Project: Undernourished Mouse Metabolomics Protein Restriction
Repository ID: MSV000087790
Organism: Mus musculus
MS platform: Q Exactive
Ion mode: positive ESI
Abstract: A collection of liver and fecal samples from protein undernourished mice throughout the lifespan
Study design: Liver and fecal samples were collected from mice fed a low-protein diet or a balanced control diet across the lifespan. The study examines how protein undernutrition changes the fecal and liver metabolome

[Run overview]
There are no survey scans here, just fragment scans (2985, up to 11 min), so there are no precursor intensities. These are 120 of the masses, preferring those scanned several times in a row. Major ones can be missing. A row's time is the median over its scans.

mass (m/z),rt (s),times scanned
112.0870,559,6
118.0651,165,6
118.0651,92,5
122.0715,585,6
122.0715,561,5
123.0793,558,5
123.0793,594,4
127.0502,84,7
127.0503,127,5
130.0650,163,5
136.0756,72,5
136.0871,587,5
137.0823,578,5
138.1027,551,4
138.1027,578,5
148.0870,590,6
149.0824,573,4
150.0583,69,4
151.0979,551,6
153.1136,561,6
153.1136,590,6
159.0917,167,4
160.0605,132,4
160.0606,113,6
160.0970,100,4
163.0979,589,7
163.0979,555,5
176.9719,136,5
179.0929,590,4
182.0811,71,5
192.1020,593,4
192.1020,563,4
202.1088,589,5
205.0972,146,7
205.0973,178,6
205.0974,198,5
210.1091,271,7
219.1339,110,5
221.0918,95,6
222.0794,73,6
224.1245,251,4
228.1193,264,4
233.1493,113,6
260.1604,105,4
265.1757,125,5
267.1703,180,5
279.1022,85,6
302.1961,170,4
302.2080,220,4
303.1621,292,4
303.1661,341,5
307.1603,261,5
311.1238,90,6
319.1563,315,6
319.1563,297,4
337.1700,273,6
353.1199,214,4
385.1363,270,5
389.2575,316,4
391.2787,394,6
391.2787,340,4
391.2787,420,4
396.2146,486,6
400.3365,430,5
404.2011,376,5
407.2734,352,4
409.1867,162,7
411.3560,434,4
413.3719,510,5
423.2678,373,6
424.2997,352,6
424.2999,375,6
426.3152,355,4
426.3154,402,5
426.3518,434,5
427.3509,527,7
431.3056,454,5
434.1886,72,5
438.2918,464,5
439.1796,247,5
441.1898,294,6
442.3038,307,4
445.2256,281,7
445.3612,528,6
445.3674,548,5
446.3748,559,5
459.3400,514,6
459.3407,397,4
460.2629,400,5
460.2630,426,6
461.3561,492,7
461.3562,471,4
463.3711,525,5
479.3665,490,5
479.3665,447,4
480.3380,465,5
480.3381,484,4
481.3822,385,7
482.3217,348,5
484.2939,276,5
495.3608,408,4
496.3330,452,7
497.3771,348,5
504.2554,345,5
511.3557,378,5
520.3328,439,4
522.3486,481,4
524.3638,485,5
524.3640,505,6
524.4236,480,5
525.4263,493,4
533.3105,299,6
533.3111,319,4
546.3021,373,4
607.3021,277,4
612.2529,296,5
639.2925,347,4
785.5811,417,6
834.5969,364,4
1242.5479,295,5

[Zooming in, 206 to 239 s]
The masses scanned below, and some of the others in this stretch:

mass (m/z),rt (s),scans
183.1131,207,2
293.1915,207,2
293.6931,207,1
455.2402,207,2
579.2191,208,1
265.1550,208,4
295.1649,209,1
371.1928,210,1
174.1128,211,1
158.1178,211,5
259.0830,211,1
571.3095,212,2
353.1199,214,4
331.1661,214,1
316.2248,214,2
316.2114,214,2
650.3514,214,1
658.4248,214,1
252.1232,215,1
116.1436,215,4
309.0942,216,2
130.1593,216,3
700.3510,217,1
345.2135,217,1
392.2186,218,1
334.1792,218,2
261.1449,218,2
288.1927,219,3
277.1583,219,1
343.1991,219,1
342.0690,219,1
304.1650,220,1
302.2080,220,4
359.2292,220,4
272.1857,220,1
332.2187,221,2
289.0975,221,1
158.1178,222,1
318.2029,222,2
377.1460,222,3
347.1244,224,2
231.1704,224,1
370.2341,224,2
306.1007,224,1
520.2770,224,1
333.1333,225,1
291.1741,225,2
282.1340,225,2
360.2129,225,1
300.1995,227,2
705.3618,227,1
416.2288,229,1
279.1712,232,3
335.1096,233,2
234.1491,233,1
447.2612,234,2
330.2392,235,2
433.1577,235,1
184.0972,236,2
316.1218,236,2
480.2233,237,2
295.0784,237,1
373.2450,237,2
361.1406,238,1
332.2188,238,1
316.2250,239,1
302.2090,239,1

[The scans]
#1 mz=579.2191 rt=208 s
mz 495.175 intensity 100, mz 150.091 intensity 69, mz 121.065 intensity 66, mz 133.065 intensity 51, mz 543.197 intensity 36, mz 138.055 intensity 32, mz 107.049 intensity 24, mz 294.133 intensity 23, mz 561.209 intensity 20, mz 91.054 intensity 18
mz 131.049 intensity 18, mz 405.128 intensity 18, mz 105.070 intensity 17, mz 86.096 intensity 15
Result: Losses from the precursor: H2O to 561.209, 2 H2O to 543.197. Candidate ion formulas, none certain: C27H35N2O12+ 0.74. If right, neutral C27H34N2O12, [M+H]+. Assuming C27H35N2O12+: peaks explained: 561.209 C27H33N2O11+, 543.197 C27H31N2O10+, 495.175 C26H27N2O8+, 405.128 C19H21N2O8+, 294.133 C15H20NO5+, 150.091 C9H12NO+, 138.055 C7H8NO2+, 133.065 C9H9O+, 131.049 C9H7O+, 121.065 C8H9O+, 107.049 C7H7O+, 105.070 C8H9+, 91.054 C7H7+, 86.096 C5H12N+. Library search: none.

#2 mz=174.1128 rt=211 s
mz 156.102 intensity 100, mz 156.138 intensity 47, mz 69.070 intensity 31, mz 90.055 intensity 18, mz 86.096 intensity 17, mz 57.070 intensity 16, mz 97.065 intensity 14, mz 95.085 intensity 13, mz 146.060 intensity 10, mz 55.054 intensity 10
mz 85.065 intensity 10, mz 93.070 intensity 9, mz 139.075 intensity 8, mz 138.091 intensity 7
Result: Ion C8H16NO3+, likely [M+H]+ of C8H15NO3; structure open. This scan alone may not settle the call. (p = 0.84).
Peak assignments: 55.054 C4H7+; 57.070 C4H9+; 69.070 C5H9+; 85.065 C5H9O+ (loss of C3H7NO2); 86.096 C5H12N+ (loss of C3H4O3); 90.055 C3H8NO2+ (loss of C5H8O); 93.070 C7H9+; 95.085 C7H11+ (loss of CH5NO3); 97.065 C6H9O+ (loss of C2H7NO2); 138.091 C8H12NO+ (loss of 2 H2O); 139.075 C8H11O2+ (loss of H2O + NH3); 156.102 C8H14NO2+ (loss of H2O)

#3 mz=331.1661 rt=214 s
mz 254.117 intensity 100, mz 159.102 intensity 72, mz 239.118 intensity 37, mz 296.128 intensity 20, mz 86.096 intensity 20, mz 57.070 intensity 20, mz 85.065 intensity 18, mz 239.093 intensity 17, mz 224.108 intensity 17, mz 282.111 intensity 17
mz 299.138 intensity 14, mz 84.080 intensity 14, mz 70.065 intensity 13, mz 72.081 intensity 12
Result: Losses from the precursor: H2O + NH3 to 296.128. Candidate ion formulas, none certain: C18H23N2O4+ 0.78. If right, neutral C18H22N2O4, [M+H]+. Assuming C18H23N2O4+: fragments: 299.138 C17H19N2O3+, 296.128 C18H18NO3+, 282.111 C17H16NO3+, 254.117 C16H16NO2+, 239.118 C15H15N2O+, 159.102 C8H15O3+, 86.096 C5H12N+, 85.065 C5H9O+, 84.080 C5H10N+, 72.081 C4H10N+, 70.065 C4H8N+, 57.070 C4H9+. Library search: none.

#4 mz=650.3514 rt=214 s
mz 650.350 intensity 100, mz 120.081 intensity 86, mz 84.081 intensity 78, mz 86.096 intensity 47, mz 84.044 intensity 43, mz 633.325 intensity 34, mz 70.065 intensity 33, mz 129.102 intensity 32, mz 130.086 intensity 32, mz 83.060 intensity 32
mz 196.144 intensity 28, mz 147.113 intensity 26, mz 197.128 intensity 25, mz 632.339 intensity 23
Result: Ion C30H48N7O9+, likely [M+H]+ of C30H47N7O9; structure open. (p = 0.80).
Peak assignments: 70.065 C4H8N+; 83.060 C4H7N2+; 84.044 C4H6NO+; 84.081 C5H10N+; 86.096 C5H12N+; 120.081 C8H10N+; 129.102 C6H13N2O+; 130.086 C6H12NO2+; 147.113 C6H15N2O2+; 196.144 C10H18N3O+; 197.128 C10H17N2O2+; 632.339 C30H46N7O8+ (loss of H2O); 633.325 C30H45N6O9+ (loss of NH3); 650.350 C30H48N7O9+ precursor
Possible structures for C30H47N7O9 [M+H]+ (probability): CC(C)CC(NC(=O)C(CC(=O)O)NC(=O)C(Cc1ccccc1)NC(=O)C(N)CCC(N)=O)C(=O)NC(CCCCN)C(=O)O (in silico), p=0.09; CC(C)CC(NC(=O)C(Cc1ccccc1)NC(=O)CNC(=O)CNC(=O)C(N)CCC(=O)O)C(=O)NC(CCCCN)C(=O)O, p=0.05; other, p=0.86

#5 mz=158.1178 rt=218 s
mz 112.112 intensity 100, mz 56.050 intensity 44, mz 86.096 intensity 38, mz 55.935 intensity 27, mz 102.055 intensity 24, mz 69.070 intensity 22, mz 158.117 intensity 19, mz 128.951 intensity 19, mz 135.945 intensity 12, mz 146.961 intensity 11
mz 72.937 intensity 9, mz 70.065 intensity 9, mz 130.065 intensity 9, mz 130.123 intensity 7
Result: Ion C8H16NO2+, likely [M+H]+ of C8H15NO2; structure open. (p = 0.84).
Peak assignments: 56.050 C3H6N+; 69.070 C5H9+ (loss of C3H7NO2); 70.065 C4H8N+ (loss of C4H8O2); 86.096 C5H12N+ (loss of C3H4O2); 102.055 C4H8NO2+ (loss of C4H8); 112.112 C7H14N+ (loss of CH2O2); 130.123 C7H16NO+ (loss of CO); 158.117 C8H16NO2+ precursor

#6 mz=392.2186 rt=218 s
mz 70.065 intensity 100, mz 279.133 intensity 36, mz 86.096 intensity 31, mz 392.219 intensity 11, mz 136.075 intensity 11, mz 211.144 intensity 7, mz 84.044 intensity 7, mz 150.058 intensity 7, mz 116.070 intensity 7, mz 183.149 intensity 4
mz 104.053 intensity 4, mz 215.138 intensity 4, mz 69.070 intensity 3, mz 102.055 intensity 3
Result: [M+H]+ of C20H29N3O5; a weak lead is Ile-Pro-Tyr, CCC(C)C(N)C(=O)N1CCCC1C(=O)NC(Cc1ccc(O)cc1)C(=O)O or something close to it. (p = 0.52).
Peak assignments: 70.065 C4H8N+; 84.044 C4H6NO+; 86.096 C5H12N+; 116.070 C5H10NO2+; 136.075 C8H10NO+; 211.144 C11H19N2O2+; 279.133 C14H19N2O4+; 392.219 C20H30N3O5+ precursor
Possible structures for C20H29N3O5 [M+H]+ (probability): Ile-Pro-Tyr, CCC(C)C(N)C(=O)N1CCCC1C(=O)NC(Cc1ccc(O)cc1)C(=O)O, p=0.29; Leu-Pro-Tyr, CC(C)CC(N)C(=O)N1CCCC1C(=O)NC(Cc1ccc(O)cc1)C(=O)O, p=0.15; other, p=0.56

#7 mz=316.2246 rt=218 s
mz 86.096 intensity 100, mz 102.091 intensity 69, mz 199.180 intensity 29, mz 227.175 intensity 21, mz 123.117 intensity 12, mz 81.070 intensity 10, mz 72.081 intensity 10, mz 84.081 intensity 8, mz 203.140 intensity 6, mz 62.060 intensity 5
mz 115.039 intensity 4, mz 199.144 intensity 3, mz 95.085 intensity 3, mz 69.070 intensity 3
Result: Small ions: 123.117 C9H15+, 102.091 C5H12NO+, 86.096 C5H12N+, 84.081 C5H10N+, 81.070 C6H9+, 72.081 C4H10N+. Formula: undetermined. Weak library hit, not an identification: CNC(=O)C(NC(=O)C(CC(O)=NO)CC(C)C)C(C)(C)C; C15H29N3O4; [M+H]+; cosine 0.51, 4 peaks.

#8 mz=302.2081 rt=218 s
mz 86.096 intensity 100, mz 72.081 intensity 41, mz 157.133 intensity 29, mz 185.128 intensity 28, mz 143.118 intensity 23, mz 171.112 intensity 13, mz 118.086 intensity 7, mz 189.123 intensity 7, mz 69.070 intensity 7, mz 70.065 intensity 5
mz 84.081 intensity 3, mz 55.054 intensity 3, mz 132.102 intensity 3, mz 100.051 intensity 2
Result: Ion C14H28N3O4+, likely [M+H]+ of C14H27N3O4; structure open. (p = 0.98).
Peak assignments: 69.070 C5H9+; 70.065 C4H8N+; 72.081 C4H10N+; 86.096 C5H12N+; 118.086 C5H12NO2+; 143.118 C7H15N2O+; 157.133 C8H17N2O+; 171.112 C8H15N2O2+; 185.128 C9H17N2O2+; 189.123 C8H17N2O3+

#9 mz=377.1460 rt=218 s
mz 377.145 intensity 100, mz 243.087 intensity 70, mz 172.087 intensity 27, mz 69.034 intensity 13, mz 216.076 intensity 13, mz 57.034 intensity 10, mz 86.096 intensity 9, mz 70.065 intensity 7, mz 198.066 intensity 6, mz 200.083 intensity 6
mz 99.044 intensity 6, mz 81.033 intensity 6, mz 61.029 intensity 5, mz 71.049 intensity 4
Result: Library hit: Riboflavin; C17H20N4O6; [M+H]+; c1(O)nc(=O)nc2n(CC(O)C(O)C(O)CO)c3cc(C)c(C)cc3nc1-2.
Peak assignments: 57.034 C3H5O+; 61.029 C2H5O2+; 69.034 C4H5O+; 71.049 C4H7O+; 81.033 C5H5O+; 99.044 C5H7O2+; 172.087 C10H10N3+; 198.066 C11H8N3O+; 216.076 C11H10N3O2+; 243.087 C12H11N4O2+ (piece *n1c2nc(=O)nc(O)c-2nc2cc(C)c(C)cc21); 377.145 C17H21N4O6+ precursor

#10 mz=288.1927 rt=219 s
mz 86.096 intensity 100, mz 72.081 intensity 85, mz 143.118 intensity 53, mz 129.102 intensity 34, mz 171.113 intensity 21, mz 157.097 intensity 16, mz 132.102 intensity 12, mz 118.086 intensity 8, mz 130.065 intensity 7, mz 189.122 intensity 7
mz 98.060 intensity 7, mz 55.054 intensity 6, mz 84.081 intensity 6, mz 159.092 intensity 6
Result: Ion C13H26N3O4+, likely [M+H]+ of C13H25N3O4; structure open. (p = 0.96). Class: Polypeptides.
Peak assignments: 55.054 C4H7+; 72.081 C4H10N+; 84.081 C5H10N+; 86.096 C5H12N+; 98.060 C5H8NO+; 118.086 C5H12NO2+; 129.102 C6H13N2O+; 130.065 C9H8N+; 132.102 C6H14NO2+; 143.118 C7H15N2O+; 157.097 C7H13N2O2+; 159.092 C10H11N2+; 171.113 C8H15N2O2+; 189.122 C8H17N2O3+ (loss of C5H9NO)
Possible structures for C13H25N3O4 [M+H]+ (probability): Val-Gly-Ile, CCC(C)C(NC(=O)CNC(=O)C(N)C(C)C)C(=O)O, p=0.36; Val-Gly-Leu, CC(C)CC(NC(=O)CNC(=O)C(N)C(C)C)C(=O)O, p=0.09; other, p=0.55

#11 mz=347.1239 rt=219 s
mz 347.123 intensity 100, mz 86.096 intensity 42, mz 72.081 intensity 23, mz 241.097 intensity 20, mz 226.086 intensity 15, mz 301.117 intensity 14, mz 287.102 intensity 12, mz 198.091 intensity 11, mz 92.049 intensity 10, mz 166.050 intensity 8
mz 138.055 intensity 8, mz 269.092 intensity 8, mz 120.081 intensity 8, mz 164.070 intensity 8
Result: Ion formula probably C17H19N2O6+. (p = 0.88).
Peak assignments: 72.081 C4H10N+; 86.096 C5H12N+; 92.049 C6H6N+; 120.081 C8H10N+; 138.055 C7H8NO2+; 164.070 C9H10NO2+; 166.050 C8H8NO3+; 198.091 C13H12NO+; 226.086 C14H12NO2+; 241.097 C14H13N2O2+; 269.092 C15H13N2O3+ (loss of C2H6O3); 287.102 C15H15N2O4+ (loss of C2H4O2); 301.117 C16H17N2O4+ (loss of CH2O2); 347.123 C17H19N2O6+ precursor

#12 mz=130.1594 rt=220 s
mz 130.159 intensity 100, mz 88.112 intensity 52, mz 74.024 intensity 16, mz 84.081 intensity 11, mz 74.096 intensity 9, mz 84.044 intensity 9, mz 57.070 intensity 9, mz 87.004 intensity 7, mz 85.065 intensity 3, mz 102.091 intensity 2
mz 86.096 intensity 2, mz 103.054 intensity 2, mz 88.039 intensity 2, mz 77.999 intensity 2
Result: Ion formula C8H20N+; adduct and structure open. (p = 1.00). Class: Organonitrogen compounds.
Peak assignments: 57.070 C4H9+ (loss of C4H11N); 74.096 C4H12N+ (loss of C4H8); 88.112 C5H14N+ (loss of C3H6); 130.159 C8H20N+ precursor

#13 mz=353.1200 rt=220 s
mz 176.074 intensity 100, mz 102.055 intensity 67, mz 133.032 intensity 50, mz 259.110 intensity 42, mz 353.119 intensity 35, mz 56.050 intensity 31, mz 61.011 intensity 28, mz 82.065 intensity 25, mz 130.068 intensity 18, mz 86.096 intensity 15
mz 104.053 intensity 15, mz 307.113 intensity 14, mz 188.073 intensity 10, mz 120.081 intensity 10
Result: Ion C13H25N2O5S2+, likely [M+H]+ of C13H24N2O5S2; structure open. (p = 0.98). Class: Carboxylic acids and derivatives.
Peak assignments: 56.050 C3H6N+; 61.011 C2H5S+; 82.065 C5H8N+; 86.096 C5H12N+; 102.055 C4H8NO2+; 104.053 C4H10NS+; 120.081 C8H10N+; 130.068 C6H12NS+; 133.032 C5H9O2S+; 176.074 C7H14NO2S+; 188.073 C8H14NO2S+; 259.110 C11H19N2O3S+ (loss of C2H6O2S); 307.113 C12H23N2O3S2+ (loss of CH2O2); 353.119 C13H25N2O5S2+ precursor
Possible structures for C13H24N2O5S2 [M+H]+ (probability): CSCCC(NC(=O)C(C)NC(CCSC)C(=O)O)C(=O)O (in silico), p=0.08; CSCCC(NC(=O)C(CCSC)NC(=O)C(C)O)C(=O)O (in silico), p=0.06; other, p=0.86

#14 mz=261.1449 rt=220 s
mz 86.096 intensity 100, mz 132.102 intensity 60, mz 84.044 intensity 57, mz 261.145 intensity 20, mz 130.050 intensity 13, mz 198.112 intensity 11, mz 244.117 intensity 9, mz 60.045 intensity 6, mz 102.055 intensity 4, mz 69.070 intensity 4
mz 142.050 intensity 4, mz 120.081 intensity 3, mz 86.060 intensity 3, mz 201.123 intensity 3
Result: gamma-Glutamylleucine, C11H20N2O5, [M+H]+, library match (level 2). SMILES CC(C)CC(NC(=O)CCC(N)C(=O)O)C(=O)O Isomers are not excluded. Class: Organic acids and derivatives / Carboxylic acids and derivatives.
Peak assignments: 84.044 C4H6NO+; 86.060 C4H8NO+; 86.096 C5H12N+; 102.055 C4H8NO2+; 130.050 C5H8NO3+; 132.102 C6H14NO2+; 142.050 C6H8NO3+; 198.112 C10H16NO3+ (loss of CH5NO2); 244.117 C11H18NO5+ (loss of NH3); 261.145 C11H21N2O5+ precursor

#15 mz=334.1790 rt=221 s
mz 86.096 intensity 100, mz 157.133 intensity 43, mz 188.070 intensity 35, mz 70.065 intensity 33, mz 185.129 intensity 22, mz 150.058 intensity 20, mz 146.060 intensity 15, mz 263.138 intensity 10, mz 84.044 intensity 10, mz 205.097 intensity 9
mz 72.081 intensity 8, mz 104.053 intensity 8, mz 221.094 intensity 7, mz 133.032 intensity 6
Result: Ion formula probably C17H24N3O4+. (p = 0.72).
Peak assignments: 70.065 C4H8N+; 72.081 C4H10N+; 84.044 C4H6NO+; 86.096 C5H12N+; 146.060 C9H8NO+; 157.133 C8H17N2O+; 185.129 C9H17N2O2+; 188.070 C11H10NO2+; 205.097 C11H13N2O2+; 263.138 C14H19N2O3+ (loss of C3H5NO)

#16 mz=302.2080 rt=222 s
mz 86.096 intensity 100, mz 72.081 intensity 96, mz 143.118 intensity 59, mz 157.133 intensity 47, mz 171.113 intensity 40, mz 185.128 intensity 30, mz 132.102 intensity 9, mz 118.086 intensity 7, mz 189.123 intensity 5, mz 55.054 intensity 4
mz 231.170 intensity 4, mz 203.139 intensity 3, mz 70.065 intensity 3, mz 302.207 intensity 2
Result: Ion C14H28N3O4+, likely [M+H]+ of C14H27N3O4; structure open. (p = 0.97).
Peak assignments: 55.054 C4H7+; 72.081 C4H10N+; 86.096 C5H12N+; 118.086 C5H12NO2+; 132.102 C6H14NO2+; 143.118 C7H15N2O+; 157.133 C8H17N2O+; 171.113 C8H15N2O2+; 185.128 C9H17N2O2+; 189.123 C8H17N2O3+; 231.170 C11H23N2O3+ (loss of C3H5NO); 302.207 C14H28N3O4+ precursor
Possible structures for C14H27N3O4 [M+H]+ (probability): Ala-Val-Ile, CCC(C)C(NC(=O)C(NC(=O)C(C)N)C(C)C)C(=O)O, p=0.17; Ala-Val-Leu, CC(C)CC(NC(=O)C(NC(=O)C(C)N)C(C)C)C(=O)O, p=0.12; other, p=0.71

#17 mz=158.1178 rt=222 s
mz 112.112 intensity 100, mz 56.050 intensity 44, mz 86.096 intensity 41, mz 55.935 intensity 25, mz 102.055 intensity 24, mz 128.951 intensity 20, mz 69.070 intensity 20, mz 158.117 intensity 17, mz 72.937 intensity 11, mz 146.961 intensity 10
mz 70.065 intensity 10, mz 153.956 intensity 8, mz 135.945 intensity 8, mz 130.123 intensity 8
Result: Ion C8H16NO2+, likely [M+H]+ of C8H15NO2; structure open. (p = 0.84).
Peak assignments: 56.050 C3H6N+; 69.070 C5H9+ (loss of C3H7NO2); 70.065 C4H8N+ (loss of C4H8O2); 86.096 C5H12N+ (loss of C3H4O2); 102.055 C4H8NO2+ (loss of C4H8); 112.112 C7H14N+ (loss of CH2O2); 130.123 C7H16NO+ (loss of CO); 158.117 C8H16NO2+ precursor

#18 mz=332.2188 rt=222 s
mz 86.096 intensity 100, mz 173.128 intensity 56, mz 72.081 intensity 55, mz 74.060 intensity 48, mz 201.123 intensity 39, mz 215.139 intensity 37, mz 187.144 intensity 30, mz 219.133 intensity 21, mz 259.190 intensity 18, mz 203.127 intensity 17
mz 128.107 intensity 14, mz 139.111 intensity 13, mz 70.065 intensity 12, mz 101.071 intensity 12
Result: Ion C15H30N3O5+, likely [M+H]+ of C15H29N3O5; structure open. (p = 0.97).
Peak assignments: 70.065 C4H8N+; 72.081 C4H10N+; 74.060 C3H8NO+; 86.096 C5H12N+; 101.071 C4H9N2O+; 128.107 C7H14NO+; 139.111 C9H15O+; 173.128 C8H17N2O2+; 187.144 C9H19N2O2+; 201.123 C9H17N2O3+; 215.139 C10H19N2O3+; 219.133 C9H19N2O4+; 259.190 C14H27O4+ (loss of CH3N3O)
Possible structures for C15H29N3O5 [M+H]+ (probability): Thr-Val-Ile, CCC(C)C(NC(=O)C(NC(=O)C(N)C(C)O)C(C)C)C(=O)O, p=0.21; Thr-Val-Leu, CC(C)CC(NC(=O)C(NC(=O)C(N)C(C)O)C(C)C)C(=O)O, p=0.17; other, p=0.62

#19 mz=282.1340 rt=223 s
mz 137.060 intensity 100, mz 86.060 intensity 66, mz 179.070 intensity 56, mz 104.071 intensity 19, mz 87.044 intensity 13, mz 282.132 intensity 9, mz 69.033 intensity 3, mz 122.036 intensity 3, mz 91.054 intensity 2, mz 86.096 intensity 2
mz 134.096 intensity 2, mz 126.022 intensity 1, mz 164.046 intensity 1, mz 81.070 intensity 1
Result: Ion formula C14H20NO5+; adduct and structure open. (p = 1.00).
Peak assignments: 86.060 C4H8NO+; 87.044 C4H7O2+; 104.071 C4H10NO2+; 137.060 C8H9O2+; 179.070 C10H11O3+; 282.132 C14H20NO5+ precursor

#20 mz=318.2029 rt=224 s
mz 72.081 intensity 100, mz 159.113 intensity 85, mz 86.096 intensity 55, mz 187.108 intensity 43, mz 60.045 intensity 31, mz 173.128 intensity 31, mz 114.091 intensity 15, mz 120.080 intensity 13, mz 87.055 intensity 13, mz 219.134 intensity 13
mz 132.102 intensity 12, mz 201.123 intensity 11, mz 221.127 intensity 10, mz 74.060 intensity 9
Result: Ion C14H28N3O5+, likely [M+H]+ of C14H27N3O5; structure open. (p = 0.97). Class: Polypeptides.
Peak assignments: 60.045 C2H6NO+; 72.081 C4H10N+; 74.060 C3H8NO+; 86.096 C5H12N+; 87.055 C3H7N2O+; 114.091 C6H12NO+; 120.080 C8H10N+; 132.102 C6H14NO2+; 159.113 C7H15N2O2+; 173.128 C8H17N2O2+; 187.108 C8H15N2O3+; 201.123 C9H17N2O3+; 219.134 C9H19N2O4+ (loss of C5H9NO); 221.127 C12H17N2O2+

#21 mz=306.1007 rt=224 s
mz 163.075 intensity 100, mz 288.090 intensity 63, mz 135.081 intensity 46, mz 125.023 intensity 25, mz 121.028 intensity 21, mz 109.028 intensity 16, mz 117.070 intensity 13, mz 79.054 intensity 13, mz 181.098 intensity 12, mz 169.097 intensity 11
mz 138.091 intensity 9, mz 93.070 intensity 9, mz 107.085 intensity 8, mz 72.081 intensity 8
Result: Ion C12H20NO6S+, likely [M+H]+ of C12H19NO6S; structure open. (p = 0.74).
Peak assignments: 72.081 C4H10N+; 79.054 C6H7+; 93.070 C7H9+; 107.085 C8H11+; 109.028 C6H5O2+; 117.070 C9H9+; 121.028 C7H5O2+; 125.023 C6H5O3+; 135.081 C9H11O+; 138.091 C8H12NO+; 163.075 C10H11O2+; 288.090 C12H18NO5S+ (loss of H2O)

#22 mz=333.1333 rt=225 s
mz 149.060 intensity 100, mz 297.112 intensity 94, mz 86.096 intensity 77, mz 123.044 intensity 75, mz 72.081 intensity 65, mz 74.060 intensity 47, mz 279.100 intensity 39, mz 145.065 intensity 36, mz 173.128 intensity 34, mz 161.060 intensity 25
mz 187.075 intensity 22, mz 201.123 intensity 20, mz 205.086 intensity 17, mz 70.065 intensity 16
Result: Losses from the precursor: 2 H2O to 297.112, 3 H2O to 279.100, C6H10O4 to 187.075. Small ions: 173.128 C8H17N2O2+, 123.044 C7H7O2+, 86.096 C5H12N+, 74.060 C3H8NO+, 72.081 C4H10N+, 70.065 C4H8N+. Formula: undetermined. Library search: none.

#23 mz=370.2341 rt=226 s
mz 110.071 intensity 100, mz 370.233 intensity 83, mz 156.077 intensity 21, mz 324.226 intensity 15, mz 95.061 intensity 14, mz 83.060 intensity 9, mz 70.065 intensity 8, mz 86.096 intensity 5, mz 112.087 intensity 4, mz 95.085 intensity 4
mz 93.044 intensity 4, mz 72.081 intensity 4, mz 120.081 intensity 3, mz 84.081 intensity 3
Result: Ion formula probably C18H32N3O5+. (p = 0.84). Class: Carboxylic acids and derivatives.
Peak assignments: 70.065 C4H8N+; 83.060 C4H7N2+; 86.096 C5H12N+; 95.061 C5H7N2+; 110.071 C5H8N3+; 112.087 C5H10N3+; 156.077 C6H10N3O2+; 370.233 C18H32N3O5+ precursor

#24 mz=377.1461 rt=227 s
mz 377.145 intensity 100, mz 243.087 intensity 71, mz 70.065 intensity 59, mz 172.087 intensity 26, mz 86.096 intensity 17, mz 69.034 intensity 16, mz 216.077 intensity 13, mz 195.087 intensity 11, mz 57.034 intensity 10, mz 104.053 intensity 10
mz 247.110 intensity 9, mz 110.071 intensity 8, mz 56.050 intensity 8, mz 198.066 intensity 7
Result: [M+H]+ of C17H20N4O6, probably Riboflavin, Cc1cc2nc3c(=O)[nH]c(=O)nc-3n(CC(O)C(O)C(O)CO)c2cc1C. (p = 0.86). Class: Pteridines and derivatives.
Peak assignments: 56.050 C3H6N+; 57.034 C3H5O+; 69.034 C4H5O+; 70.065 C4H8N+; 86.096 C5H12N+; 110.071 C5H8N3+; 172.087 C10H10N3+; 198.066 C11H8N3O+; 216.077 C11H10N3O2+; 243.087 C12H11N4O2+ (piece *n1c2nc(=O)[nH]c(=O)c-2nc2cc(C)c(C)cc21); 247.110 C16H13N3+•; 377.145 C17H21N4O6+ precursor
Possible structures for C17H20N4O6 [M+H]+ (probability): Riboflavin, Cc1cc2nc3c(=O)[nH]c(=O)nc-3n(CC(O)C(O)C(O)CO)c2cc1C, p=0.86; other, p=0.14

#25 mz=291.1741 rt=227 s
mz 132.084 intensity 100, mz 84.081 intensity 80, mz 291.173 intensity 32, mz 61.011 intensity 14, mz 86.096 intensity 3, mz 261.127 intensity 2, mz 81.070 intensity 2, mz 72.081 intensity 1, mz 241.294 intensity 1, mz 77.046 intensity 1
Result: Ion C13H27N2O3S+, likely [M+H]+ of C13H26N2O3S; structure open. (p = 1.00).
Peak assignments: 61.011 C2H5S+; 84.081 C5H10N+; 132.084 C6H14NS+; 291.173 C13H27N2O3S+ precursor

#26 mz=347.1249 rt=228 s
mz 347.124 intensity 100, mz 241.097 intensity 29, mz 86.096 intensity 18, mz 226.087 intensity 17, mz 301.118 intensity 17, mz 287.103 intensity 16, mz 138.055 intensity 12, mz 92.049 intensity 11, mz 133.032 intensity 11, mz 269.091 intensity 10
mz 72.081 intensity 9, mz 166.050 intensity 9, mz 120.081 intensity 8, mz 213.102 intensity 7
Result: Ion formula probably C17H19N2O6+. This scan alone may not settle the call. (p = 0.76).
Peak assignments: 72.081 C4H10N+; 86.096 C5H12N+; 92.049 C6H6N+; 120.081 C8H10N+; 138.055 C7H8NO2+; 166.050 C8H8NO3+; 213.102 C13H13N2O+; 241.097 C14H13N2O2+; 269.091 C15H13N2O3+ (loss of C2H6O3); 287.103 C15H15N2O4+ (loss of C2H4O2); 301.118 C16H17N2O4+ (loss of CH2O2); 347.124 C17H19N2O6+ precursor

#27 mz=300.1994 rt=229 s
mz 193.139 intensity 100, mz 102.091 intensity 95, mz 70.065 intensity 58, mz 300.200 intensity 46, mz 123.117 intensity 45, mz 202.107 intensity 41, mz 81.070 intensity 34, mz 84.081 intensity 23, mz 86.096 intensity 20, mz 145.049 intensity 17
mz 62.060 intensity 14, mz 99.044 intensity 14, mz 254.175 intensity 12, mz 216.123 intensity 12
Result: Small ions: 123.117 C9H15+, 102.091 C5H12NO+, 99.044 C5H7O2+, 86.096 C5H12N+, 84.081 C5H10N+, 81.070 C6H9+, 70.065 C4H8N+, 62.060 C2H8NO+. Formula: undetermined. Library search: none.

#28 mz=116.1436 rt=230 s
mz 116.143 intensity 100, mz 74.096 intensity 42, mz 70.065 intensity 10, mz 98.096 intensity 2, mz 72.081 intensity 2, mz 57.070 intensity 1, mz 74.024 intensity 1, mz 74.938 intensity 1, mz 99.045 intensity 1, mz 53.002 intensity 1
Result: Ion C7H18N+, likely [M+H]+ of C7H17N; structure open. (p = 0.88). Class: Organonitrogen compounds.
Peak assignments: 74.096 C4H12N+ (loss of C3H6); 116.143 C7H18N+ precursor

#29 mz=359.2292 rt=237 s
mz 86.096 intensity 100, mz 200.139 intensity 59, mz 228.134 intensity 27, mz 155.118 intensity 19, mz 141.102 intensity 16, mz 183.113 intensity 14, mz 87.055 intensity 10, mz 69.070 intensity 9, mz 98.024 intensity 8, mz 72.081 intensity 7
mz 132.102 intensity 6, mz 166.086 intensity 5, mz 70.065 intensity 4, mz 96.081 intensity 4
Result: Ion C16H31N4O5+, likely [M+H]+ of C16H30N4O5; structure open. (p = 0.99). Class: Polypeptides.
Peak assignments: 69.070 C5H9+; 70.065 C4H8N+; 72.081 C4H10N+; 86.096 C5H12N+; 87.055 C3H7N2O+; 96.081 C6H10N+; 98.024 C4H4NO2+; 132.102 C6H14NO2+; 141.102 C7H13N2O+; 155.118 C8H15N2O+; 166.086 C9H12NO2+; 183.113 C9H15N2O2+; 200.139 C9H18N3O2+; 228.134 C10H18N3O3+
Possible structures for C16H30N4O5 [M+H]+ (probability): Asn-Ile-Ile, CCC(C)C(NC(=O)C(NC(=O)C(N)CC(N)=O)C(C)CC)C(=O)O, p=0.10; Asn-Ile-Leu, CCC(C)C(NC(=O)C(N)CC(N)=O)C(=O)NC(CC(C)C)C(=O)O, p=0.04; Asn-Leu-Ile, CCC(C)C(NC(=O)C(CC(C)C)NC(=O)C(N)CC(N)=O)C(=O)O, p=0.04; other, p=0.82

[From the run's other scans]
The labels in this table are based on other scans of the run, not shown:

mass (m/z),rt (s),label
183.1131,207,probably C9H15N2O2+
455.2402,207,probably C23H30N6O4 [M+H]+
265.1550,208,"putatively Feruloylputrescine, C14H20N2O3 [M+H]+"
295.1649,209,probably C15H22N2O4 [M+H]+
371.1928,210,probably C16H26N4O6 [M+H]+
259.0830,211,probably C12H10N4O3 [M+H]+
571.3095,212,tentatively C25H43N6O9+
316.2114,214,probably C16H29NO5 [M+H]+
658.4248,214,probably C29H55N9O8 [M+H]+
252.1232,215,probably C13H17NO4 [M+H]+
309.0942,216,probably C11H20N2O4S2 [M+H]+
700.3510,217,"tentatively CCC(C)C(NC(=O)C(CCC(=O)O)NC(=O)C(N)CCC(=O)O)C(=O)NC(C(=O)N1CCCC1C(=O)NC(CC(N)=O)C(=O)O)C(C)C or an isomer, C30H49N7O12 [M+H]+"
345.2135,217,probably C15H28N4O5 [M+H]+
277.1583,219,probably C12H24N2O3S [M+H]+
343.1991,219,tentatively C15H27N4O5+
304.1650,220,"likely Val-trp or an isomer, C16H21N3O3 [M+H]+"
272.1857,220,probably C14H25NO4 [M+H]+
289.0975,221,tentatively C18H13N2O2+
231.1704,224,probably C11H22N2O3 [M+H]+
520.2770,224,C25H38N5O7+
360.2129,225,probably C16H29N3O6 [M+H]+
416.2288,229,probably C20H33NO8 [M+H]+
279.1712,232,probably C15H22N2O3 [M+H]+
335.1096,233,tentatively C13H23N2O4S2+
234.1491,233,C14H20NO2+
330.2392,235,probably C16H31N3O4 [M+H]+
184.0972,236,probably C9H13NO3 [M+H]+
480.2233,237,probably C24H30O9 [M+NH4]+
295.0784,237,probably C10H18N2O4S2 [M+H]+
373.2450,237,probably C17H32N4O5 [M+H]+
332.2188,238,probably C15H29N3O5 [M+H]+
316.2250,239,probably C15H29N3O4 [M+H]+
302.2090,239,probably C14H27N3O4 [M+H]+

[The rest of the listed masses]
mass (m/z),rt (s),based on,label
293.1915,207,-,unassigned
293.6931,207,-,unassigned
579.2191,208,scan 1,unassigned
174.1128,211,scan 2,probably C8H15NO3 [M+H]+
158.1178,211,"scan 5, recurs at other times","probably C8H15NO2 [M+H]+ (perhaps background, or a peak's tail)"
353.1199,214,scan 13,probably C13H24N2O5S2 [M+H]+
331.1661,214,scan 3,unassigned
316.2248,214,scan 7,unassigned
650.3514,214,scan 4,probably C30H47N7O9 [M+H]+
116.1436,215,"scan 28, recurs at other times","probably C7H17N [M+H]+ (perhaps background, or a peak's tail)"
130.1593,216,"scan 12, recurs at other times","C8H20N+ (perhaps background, or a peak's tail)"
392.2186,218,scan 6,"tentatively Ile-Pro-Tyr or an isomer, C20H29N3O5 [M+H]+"
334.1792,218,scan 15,tentatively C17H24N3O4+
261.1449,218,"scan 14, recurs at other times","putatively gamma-Glutamylleucine or an isomer, C11H20N2O5 [M+H]+ (perhaps background, or a peak's tail)"
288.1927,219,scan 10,probably C13H25N3O4 [M+H]+
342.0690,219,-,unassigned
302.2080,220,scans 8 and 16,probably C14H27N3O4 [M+H]+
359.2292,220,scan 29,probably C16H30N4O5 [M+H]+
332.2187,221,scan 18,probably C15H29N3O5 [M+H]+
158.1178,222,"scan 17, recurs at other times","probably C8H15NO2 [M+H]+ (perhaps background, or a peak's tail)"
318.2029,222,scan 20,probably C14H27N3O5 [M+H]+
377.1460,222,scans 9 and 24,"putatively Riboflavin, C17H20N4O6 [M+H]+"
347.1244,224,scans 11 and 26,tentatively C17H19N2O6+
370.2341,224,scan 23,tentatively C18H32N3O5+
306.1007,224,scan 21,probably C12H19NO6S [M+H]+
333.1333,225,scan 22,unassigned
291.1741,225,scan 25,probably C13H26N2O3S [M+H]+
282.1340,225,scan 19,C14H20NO5+
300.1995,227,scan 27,unassigned
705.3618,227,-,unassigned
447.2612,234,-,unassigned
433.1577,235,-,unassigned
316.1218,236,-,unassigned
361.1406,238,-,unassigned